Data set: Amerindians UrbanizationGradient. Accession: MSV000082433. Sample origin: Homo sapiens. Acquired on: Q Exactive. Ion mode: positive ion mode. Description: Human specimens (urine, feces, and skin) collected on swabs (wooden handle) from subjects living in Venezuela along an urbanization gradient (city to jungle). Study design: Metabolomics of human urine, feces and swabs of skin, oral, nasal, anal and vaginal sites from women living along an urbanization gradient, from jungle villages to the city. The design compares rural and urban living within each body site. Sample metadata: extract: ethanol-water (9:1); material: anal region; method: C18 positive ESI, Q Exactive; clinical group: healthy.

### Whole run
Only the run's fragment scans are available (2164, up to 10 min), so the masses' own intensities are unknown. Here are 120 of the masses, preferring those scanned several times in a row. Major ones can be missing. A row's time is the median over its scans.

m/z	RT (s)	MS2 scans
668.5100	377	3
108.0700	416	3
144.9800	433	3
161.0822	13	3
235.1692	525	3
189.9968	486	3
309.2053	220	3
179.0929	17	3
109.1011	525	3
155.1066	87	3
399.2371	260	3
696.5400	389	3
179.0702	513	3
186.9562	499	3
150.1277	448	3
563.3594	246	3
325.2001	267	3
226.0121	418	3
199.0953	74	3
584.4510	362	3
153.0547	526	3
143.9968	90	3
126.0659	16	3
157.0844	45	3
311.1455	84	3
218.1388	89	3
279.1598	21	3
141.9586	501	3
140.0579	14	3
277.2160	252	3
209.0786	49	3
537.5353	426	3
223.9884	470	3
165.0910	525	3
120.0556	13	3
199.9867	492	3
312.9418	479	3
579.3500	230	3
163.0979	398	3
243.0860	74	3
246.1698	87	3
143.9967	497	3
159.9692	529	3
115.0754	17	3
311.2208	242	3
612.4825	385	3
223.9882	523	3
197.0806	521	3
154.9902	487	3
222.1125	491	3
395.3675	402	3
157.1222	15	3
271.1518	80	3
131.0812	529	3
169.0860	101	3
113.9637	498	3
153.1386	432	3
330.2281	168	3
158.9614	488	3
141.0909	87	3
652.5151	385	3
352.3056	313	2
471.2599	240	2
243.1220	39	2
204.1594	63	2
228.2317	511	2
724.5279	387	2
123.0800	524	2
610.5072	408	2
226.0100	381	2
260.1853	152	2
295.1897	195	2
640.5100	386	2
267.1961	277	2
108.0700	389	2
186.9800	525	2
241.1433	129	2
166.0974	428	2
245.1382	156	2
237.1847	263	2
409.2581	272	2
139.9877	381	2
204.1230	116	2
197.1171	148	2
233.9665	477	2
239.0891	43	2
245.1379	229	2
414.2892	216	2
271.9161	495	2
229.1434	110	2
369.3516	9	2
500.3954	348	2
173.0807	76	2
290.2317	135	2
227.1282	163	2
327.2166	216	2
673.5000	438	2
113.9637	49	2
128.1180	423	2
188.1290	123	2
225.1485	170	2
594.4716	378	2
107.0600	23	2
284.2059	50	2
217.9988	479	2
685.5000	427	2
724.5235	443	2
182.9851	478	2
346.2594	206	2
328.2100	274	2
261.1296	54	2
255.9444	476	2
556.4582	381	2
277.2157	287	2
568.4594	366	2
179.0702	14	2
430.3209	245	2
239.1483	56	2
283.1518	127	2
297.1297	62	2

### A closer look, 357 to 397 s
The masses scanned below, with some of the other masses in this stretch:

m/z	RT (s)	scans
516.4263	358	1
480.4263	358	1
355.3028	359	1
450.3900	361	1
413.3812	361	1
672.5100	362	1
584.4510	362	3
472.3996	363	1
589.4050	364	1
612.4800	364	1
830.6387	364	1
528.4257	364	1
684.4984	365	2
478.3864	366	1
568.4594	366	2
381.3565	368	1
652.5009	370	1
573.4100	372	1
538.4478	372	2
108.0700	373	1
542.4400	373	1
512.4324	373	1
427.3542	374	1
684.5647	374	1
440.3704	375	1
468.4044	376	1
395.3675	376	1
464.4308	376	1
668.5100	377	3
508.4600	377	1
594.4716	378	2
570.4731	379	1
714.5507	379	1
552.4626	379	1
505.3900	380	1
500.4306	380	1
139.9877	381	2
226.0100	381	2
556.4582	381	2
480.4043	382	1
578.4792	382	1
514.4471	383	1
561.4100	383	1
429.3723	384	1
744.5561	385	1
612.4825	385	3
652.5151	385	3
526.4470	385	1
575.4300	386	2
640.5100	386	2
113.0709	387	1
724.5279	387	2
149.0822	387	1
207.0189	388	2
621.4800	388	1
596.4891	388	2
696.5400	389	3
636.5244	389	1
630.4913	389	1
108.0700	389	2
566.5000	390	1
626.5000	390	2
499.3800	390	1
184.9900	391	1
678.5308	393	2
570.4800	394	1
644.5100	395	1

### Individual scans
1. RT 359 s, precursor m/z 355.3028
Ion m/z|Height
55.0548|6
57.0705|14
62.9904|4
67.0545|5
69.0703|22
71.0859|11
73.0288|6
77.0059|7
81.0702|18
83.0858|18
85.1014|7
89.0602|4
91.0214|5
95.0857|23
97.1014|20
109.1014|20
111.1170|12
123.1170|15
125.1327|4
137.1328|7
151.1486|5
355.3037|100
Fragments with one fitting formula: 109.1014 C8H13+, 97.1014 C7H13+, 95.0857 C7H11+, 83.0858 C6H11+, 69.0703 C5H9+. No formula scored well. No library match.

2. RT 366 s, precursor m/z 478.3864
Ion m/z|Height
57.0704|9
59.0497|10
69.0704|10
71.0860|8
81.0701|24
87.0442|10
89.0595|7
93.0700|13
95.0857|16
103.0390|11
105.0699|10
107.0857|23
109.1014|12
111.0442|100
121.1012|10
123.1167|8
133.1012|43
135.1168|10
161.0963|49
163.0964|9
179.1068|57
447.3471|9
C29H52NO4+; most likely C29H48O4 as [M+NH4]+. No structure assigned. (p = 0.97)

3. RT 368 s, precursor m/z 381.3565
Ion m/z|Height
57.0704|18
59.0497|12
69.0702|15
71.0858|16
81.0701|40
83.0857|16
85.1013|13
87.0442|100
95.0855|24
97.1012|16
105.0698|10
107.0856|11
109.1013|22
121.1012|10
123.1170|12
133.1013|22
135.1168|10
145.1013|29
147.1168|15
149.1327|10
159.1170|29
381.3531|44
Fragments with one fitting formula: 159.1170 C12H15+, 145.1013 C11H13+, 95.0855 C7H11+, 87.0442 C4H7O2+, 81.0701 C6H9+. No formula scored well. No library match.

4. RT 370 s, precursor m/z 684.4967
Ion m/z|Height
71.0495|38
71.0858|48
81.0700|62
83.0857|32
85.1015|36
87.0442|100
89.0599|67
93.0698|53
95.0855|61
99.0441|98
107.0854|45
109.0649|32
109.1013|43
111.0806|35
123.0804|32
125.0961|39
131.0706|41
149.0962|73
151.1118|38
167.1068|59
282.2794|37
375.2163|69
Fragments with one fitting formula: 149.0962 C10H13O+, 99.0441 C5H7O2+, 89.0599 C4H9O2+, 87.0442 C4H7O2+, 81.0700 C6H9+. Commonly read as 89.0599 (polyethylene glycol unit), though other structures fit. No formula scored well. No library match.

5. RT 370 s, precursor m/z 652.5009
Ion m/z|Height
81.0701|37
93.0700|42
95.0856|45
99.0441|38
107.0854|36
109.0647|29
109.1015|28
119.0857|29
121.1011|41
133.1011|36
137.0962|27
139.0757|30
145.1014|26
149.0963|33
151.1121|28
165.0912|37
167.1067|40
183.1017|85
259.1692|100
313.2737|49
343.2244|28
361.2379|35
Fragments with one fitting formula: 149.0963 C10H13O+, 107.0854 C8H11+, 95.0856 C7H11+, 93.0700 C7H9+, 81.0701 C6H9+. No formula scored well. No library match.

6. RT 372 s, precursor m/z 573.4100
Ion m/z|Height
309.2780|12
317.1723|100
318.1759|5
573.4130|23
C33H58NaO6+; most likely C33H58O6 as [M+Na]+. No structure assigned. A better scan would help confirm this. (p = 0.77)

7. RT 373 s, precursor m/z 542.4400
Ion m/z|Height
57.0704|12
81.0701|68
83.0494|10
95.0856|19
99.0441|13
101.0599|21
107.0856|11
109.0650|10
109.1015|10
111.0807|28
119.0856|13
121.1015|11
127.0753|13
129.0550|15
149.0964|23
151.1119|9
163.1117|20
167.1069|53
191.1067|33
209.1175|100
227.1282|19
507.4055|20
Mass differences fit H2O + NH3 to 507.4055. C31H60NO6+; most likely C31H56O6 as [M+NH4]+. No structure assigned. A better scan would help confirm this. (p = 0.73)

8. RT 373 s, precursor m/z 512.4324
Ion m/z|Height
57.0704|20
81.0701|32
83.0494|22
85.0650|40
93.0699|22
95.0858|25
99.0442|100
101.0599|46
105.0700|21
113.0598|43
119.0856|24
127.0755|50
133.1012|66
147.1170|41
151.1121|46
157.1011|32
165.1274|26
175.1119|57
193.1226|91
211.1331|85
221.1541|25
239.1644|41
C30H58NO5+; most likely C30H54O5 as [M+NH4]+. No structure assigned. (p = 0.75)

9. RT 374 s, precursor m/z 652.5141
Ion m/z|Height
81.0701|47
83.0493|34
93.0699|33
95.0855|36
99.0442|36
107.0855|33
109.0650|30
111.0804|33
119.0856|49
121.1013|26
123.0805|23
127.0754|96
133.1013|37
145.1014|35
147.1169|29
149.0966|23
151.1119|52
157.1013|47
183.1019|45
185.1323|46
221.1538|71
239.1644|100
Fragments with one fitting formula: 157.1013 C12H13+, 151.1119 C10H15O+, 127.0754 C7H11O2+, 119.0856 C9H11+, 81.0701 C6H9+. Candidate ion formulas, none certain: C38H70NO7+ 0.82. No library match.

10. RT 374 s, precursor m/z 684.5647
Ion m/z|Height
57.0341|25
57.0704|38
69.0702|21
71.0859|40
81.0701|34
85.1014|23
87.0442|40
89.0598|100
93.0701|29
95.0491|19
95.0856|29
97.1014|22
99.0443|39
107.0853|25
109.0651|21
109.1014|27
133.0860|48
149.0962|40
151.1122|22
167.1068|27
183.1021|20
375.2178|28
C36H78NO10+; most likely C36H74O10 as [M+NH4]+. No structure assigned. A better scan would help confirm this. (p = 0.83).
Candidates for C36H74O10 [M+NH4]+, with the chance of each: CCCCCCCCCCCCOCC(C)OCC(C)OCC(C)OCC(C)OCC(C)OCC(C)OCCOCCOCCO 19%; CCCCCCCCCCCCCCCCCCOCCOCCOCCOCCOCCOCCOCCOCCOCCO 5%; CCCCCCCCCCCCCCOCC(C)OCC(C)OCC(C)OCC(C)OCCOCCOCCOCCOCCO 3%; not listed 73%

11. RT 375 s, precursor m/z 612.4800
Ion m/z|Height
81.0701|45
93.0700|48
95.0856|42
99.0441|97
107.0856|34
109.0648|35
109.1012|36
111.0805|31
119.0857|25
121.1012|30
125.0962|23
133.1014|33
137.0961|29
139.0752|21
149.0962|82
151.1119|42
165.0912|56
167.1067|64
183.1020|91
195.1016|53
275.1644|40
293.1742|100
Tentative composition C35H66NO7+. (p = 0.58)

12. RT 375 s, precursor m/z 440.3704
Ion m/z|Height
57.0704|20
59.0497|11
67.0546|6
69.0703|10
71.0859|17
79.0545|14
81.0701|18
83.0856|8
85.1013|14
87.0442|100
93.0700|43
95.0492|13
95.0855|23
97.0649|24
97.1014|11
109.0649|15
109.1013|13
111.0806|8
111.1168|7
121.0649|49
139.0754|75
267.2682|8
Fragments with one fitting formula: 121.0649 C8H9O+, 97.0649 C6H9O+, 95.0855 C7H11+, 93.0700 C7H9+, 87.0442 C4H7O2+. No formula scored well. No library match.

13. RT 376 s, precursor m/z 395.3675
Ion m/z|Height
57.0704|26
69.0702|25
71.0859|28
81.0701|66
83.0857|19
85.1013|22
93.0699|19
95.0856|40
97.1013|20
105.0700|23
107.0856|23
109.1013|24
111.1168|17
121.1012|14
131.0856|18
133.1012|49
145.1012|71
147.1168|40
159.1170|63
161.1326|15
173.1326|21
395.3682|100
C29H47+; most likely C29H50O2 as [M+H-2H2O]+. No structure assigned. (p = 0.86)

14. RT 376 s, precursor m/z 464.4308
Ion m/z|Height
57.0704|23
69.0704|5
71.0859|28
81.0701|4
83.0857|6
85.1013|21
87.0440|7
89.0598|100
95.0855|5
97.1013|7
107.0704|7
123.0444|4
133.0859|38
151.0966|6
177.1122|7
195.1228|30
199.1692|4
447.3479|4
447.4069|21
[M+NH4]+ of C26H54O5; a weak lead is 2-[2-[2-(2-octadecoxyethoxy)ethoxy]ethoxy]ethanol, CCCCCCCCCCCCCCCCCCOCCOCCOCCOCCO or something close to it. (p = 0.66) Class: Organooxygen compounds.

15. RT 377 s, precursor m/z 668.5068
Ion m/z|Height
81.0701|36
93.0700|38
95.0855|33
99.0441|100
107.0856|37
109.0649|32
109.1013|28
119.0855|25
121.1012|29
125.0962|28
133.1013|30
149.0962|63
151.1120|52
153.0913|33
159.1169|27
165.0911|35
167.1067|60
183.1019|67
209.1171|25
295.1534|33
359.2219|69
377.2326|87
C38H70NO8+; most likely C38H66O8 as [M+NH4]+. No structure assigned. (p = 0.77)

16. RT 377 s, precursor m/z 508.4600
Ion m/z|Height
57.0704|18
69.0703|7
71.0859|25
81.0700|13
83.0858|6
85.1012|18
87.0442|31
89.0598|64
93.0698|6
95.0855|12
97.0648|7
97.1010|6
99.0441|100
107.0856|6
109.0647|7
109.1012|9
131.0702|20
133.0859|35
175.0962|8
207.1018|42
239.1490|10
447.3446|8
Tentative composition C28H62NO6+. (p = 0.67).
Candidates for C28H58O6 [M+NH4]+, with the chance of each: 2-[2-[2-[2-(2-octadecoxyethoxy)ethoxy]ethoxy]ethoxy]ethanol, CCCCCCCCCCCCCCCCCCOCCOCCOCCOCCOCCO 28%; not listed 72%

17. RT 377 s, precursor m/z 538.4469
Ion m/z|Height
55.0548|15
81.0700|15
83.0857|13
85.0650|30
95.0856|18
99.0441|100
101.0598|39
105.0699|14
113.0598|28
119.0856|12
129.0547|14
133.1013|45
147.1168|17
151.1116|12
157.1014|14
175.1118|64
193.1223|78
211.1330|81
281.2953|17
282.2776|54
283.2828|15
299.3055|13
Tentative composition C32H60NO5+. A better scan would help confirm this. (p = 0.84)

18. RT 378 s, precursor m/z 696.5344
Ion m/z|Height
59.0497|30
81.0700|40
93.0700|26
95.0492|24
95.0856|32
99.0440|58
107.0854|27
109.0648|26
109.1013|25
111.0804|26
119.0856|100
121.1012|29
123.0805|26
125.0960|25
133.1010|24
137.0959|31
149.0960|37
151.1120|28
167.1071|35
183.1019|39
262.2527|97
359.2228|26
Tentatively the lipid HexCer 32:0;O2 (C38H75NO8, [M+Na]+). Another ion of the same compound would help confirm this. (p = 0.66)

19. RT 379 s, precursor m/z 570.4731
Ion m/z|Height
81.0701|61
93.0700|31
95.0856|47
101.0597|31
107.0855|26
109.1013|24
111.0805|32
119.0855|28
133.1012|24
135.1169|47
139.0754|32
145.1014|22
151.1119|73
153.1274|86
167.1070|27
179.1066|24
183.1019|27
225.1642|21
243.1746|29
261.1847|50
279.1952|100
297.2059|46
Tentative composition C33H64NO6+. (p = 0.69)

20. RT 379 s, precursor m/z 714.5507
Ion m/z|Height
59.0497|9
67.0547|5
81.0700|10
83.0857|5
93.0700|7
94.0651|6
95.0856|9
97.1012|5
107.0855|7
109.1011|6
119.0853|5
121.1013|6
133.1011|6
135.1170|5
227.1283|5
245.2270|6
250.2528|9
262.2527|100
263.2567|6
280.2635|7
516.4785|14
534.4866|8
Tentatively the lipid HexCer 34:2;O3 (C40H75NO9, [M+H]+). (p = 0.60)

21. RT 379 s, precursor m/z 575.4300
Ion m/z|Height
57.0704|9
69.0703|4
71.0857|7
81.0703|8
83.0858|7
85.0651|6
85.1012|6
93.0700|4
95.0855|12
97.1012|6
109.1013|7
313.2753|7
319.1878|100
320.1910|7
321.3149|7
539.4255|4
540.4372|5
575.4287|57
C33H60NaO6+; most likely C33H60O6 as [M+Na]+. No structure assigned. A better scan would help confirm this. (p = 0.88)

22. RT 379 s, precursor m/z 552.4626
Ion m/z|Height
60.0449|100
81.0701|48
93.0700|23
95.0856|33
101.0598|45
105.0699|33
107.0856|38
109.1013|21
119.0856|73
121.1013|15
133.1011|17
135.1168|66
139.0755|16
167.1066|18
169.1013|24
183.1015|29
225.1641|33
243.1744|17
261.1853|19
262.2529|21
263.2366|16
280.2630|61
Precursor ion composition C33H62NO5+; no structure assigned.

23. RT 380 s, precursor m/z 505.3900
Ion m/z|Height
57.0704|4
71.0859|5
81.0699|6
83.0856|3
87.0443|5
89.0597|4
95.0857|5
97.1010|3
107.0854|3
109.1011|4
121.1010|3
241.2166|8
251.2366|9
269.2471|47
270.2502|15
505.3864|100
Fragments with one fitting formula: 95.0857 C7H11+, 89.0597 C4H9O2+, 87.0443 C4H7O2+, 81.0699 C6H9+, 71.0859 C5H11+. No formula scored well. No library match.

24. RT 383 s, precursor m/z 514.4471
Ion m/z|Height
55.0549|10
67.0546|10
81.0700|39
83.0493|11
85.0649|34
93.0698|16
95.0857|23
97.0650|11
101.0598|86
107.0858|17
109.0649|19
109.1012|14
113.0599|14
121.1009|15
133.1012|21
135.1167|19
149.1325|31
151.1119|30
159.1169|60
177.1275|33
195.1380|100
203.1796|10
Level 4: C30H60NO5+.

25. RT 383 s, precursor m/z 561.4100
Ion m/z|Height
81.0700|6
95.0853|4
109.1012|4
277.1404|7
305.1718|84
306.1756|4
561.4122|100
C32H58NaO6+; most likely C32H58O6 as [M+Na]+. No structure assigned. (p = 0.97) Class: Fatty Acyls.

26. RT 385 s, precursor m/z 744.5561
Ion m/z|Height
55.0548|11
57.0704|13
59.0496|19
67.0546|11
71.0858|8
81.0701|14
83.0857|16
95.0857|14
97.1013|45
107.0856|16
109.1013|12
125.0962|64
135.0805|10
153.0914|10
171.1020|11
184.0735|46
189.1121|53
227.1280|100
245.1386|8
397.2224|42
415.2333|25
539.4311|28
Fragments with one fitting formula: 107.0856 C8H11+, 97.1013 C7H13+, 83.0857 C6H11+, 81.0701 C6H9+, 59.0496 C3H7O+. Candidate ion formulas, none certain: C41H79NO8P+ 0.35. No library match.

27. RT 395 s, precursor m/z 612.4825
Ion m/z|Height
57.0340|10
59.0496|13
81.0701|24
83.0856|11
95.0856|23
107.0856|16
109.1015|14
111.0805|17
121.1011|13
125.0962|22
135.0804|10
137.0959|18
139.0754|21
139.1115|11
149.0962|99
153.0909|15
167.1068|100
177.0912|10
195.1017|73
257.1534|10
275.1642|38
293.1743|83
Tentative composition C35H66NO7+. Another ion of the same compound would help confirm this. (p = 0.50)

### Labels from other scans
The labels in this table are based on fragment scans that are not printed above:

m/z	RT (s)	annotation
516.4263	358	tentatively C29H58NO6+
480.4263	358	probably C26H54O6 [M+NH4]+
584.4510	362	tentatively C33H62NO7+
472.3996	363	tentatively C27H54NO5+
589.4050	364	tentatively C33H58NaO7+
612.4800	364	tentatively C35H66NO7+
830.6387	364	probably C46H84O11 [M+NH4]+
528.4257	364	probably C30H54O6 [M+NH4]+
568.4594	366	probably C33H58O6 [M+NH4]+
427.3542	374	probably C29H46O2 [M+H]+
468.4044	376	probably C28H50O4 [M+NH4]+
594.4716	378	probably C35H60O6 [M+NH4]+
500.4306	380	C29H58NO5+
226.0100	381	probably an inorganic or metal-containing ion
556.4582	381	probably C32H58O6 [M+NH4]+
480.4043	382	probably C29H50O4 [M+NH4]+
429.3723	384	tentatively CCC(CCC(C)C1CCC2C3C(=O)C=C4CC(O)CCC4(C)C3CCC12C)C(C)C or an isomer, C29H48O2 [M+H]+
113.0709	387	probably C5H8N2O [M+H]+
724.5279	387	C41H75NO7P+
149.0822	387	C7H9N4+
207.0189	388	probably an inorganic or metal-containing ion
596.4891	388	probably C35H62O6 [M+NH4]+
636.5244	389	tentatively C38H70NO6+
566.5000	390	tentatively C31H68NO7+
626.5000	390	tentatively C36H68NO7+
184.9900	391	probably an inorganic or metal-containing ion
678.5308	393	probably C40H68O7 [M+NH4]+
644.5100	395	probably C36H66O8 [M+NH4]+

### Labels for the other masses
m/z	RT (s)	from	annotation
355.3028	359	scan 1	unassigned
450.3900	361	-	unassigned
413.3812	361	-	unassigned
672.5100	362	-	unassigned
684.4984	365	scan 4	unassigned
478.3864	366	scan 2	probably C29H48O4 [M+NH4]+
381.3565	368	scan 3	unassigned
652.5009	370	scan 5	unassigned
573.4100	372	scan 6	probably C33H58O6 [M+Na]+
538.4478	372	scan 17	tentatively C32H60NO5+
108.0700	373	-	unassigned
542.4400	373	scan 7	probably C31H56O6 [M+NH4]+
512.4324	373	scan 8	probably C30H54O5 [M+NH4]+
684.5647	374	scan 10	probably C36H74O10 [M+NH4]+
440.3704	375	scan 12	unassigned
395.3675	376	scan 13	probably C29H50O2 [M+H-2H2O]+
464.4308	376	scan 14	tentatively 2-[2-[2-(2-octadecoxyethoxy)ethoxy]ethoxy]ethanol or an isomer, C26H54O5 [M+NH4]+, usually a lab contaminant
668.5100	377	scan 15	probably C38H66O8 [M+NH4]+
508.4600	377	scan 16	tentatively C28H62NO6+
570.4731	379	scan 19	tentatively C33H64NO6+
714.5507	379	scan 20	tentatively HexCer 34:2;O3, C40H75NO9 [M+H]+
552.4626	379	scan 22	C33H62NO5+
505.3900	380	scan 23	unassigned
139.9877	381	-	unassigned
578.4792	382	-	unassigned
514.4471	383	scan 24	C30H60NO5+
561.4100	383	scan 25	probably C32H58O6 [M+Na]+
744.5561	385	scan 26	unassigned
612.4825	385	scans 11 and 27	tentatively C35H66NO7+
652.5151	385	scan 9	unassigned
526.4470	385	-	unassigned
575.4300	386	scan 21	probably C33H60O6 [M+Na]+
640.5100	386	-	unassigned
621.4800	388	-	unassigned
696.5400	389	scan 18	tentatively HexCer 32:0;O2, C38H75NO8 [M+Na]+
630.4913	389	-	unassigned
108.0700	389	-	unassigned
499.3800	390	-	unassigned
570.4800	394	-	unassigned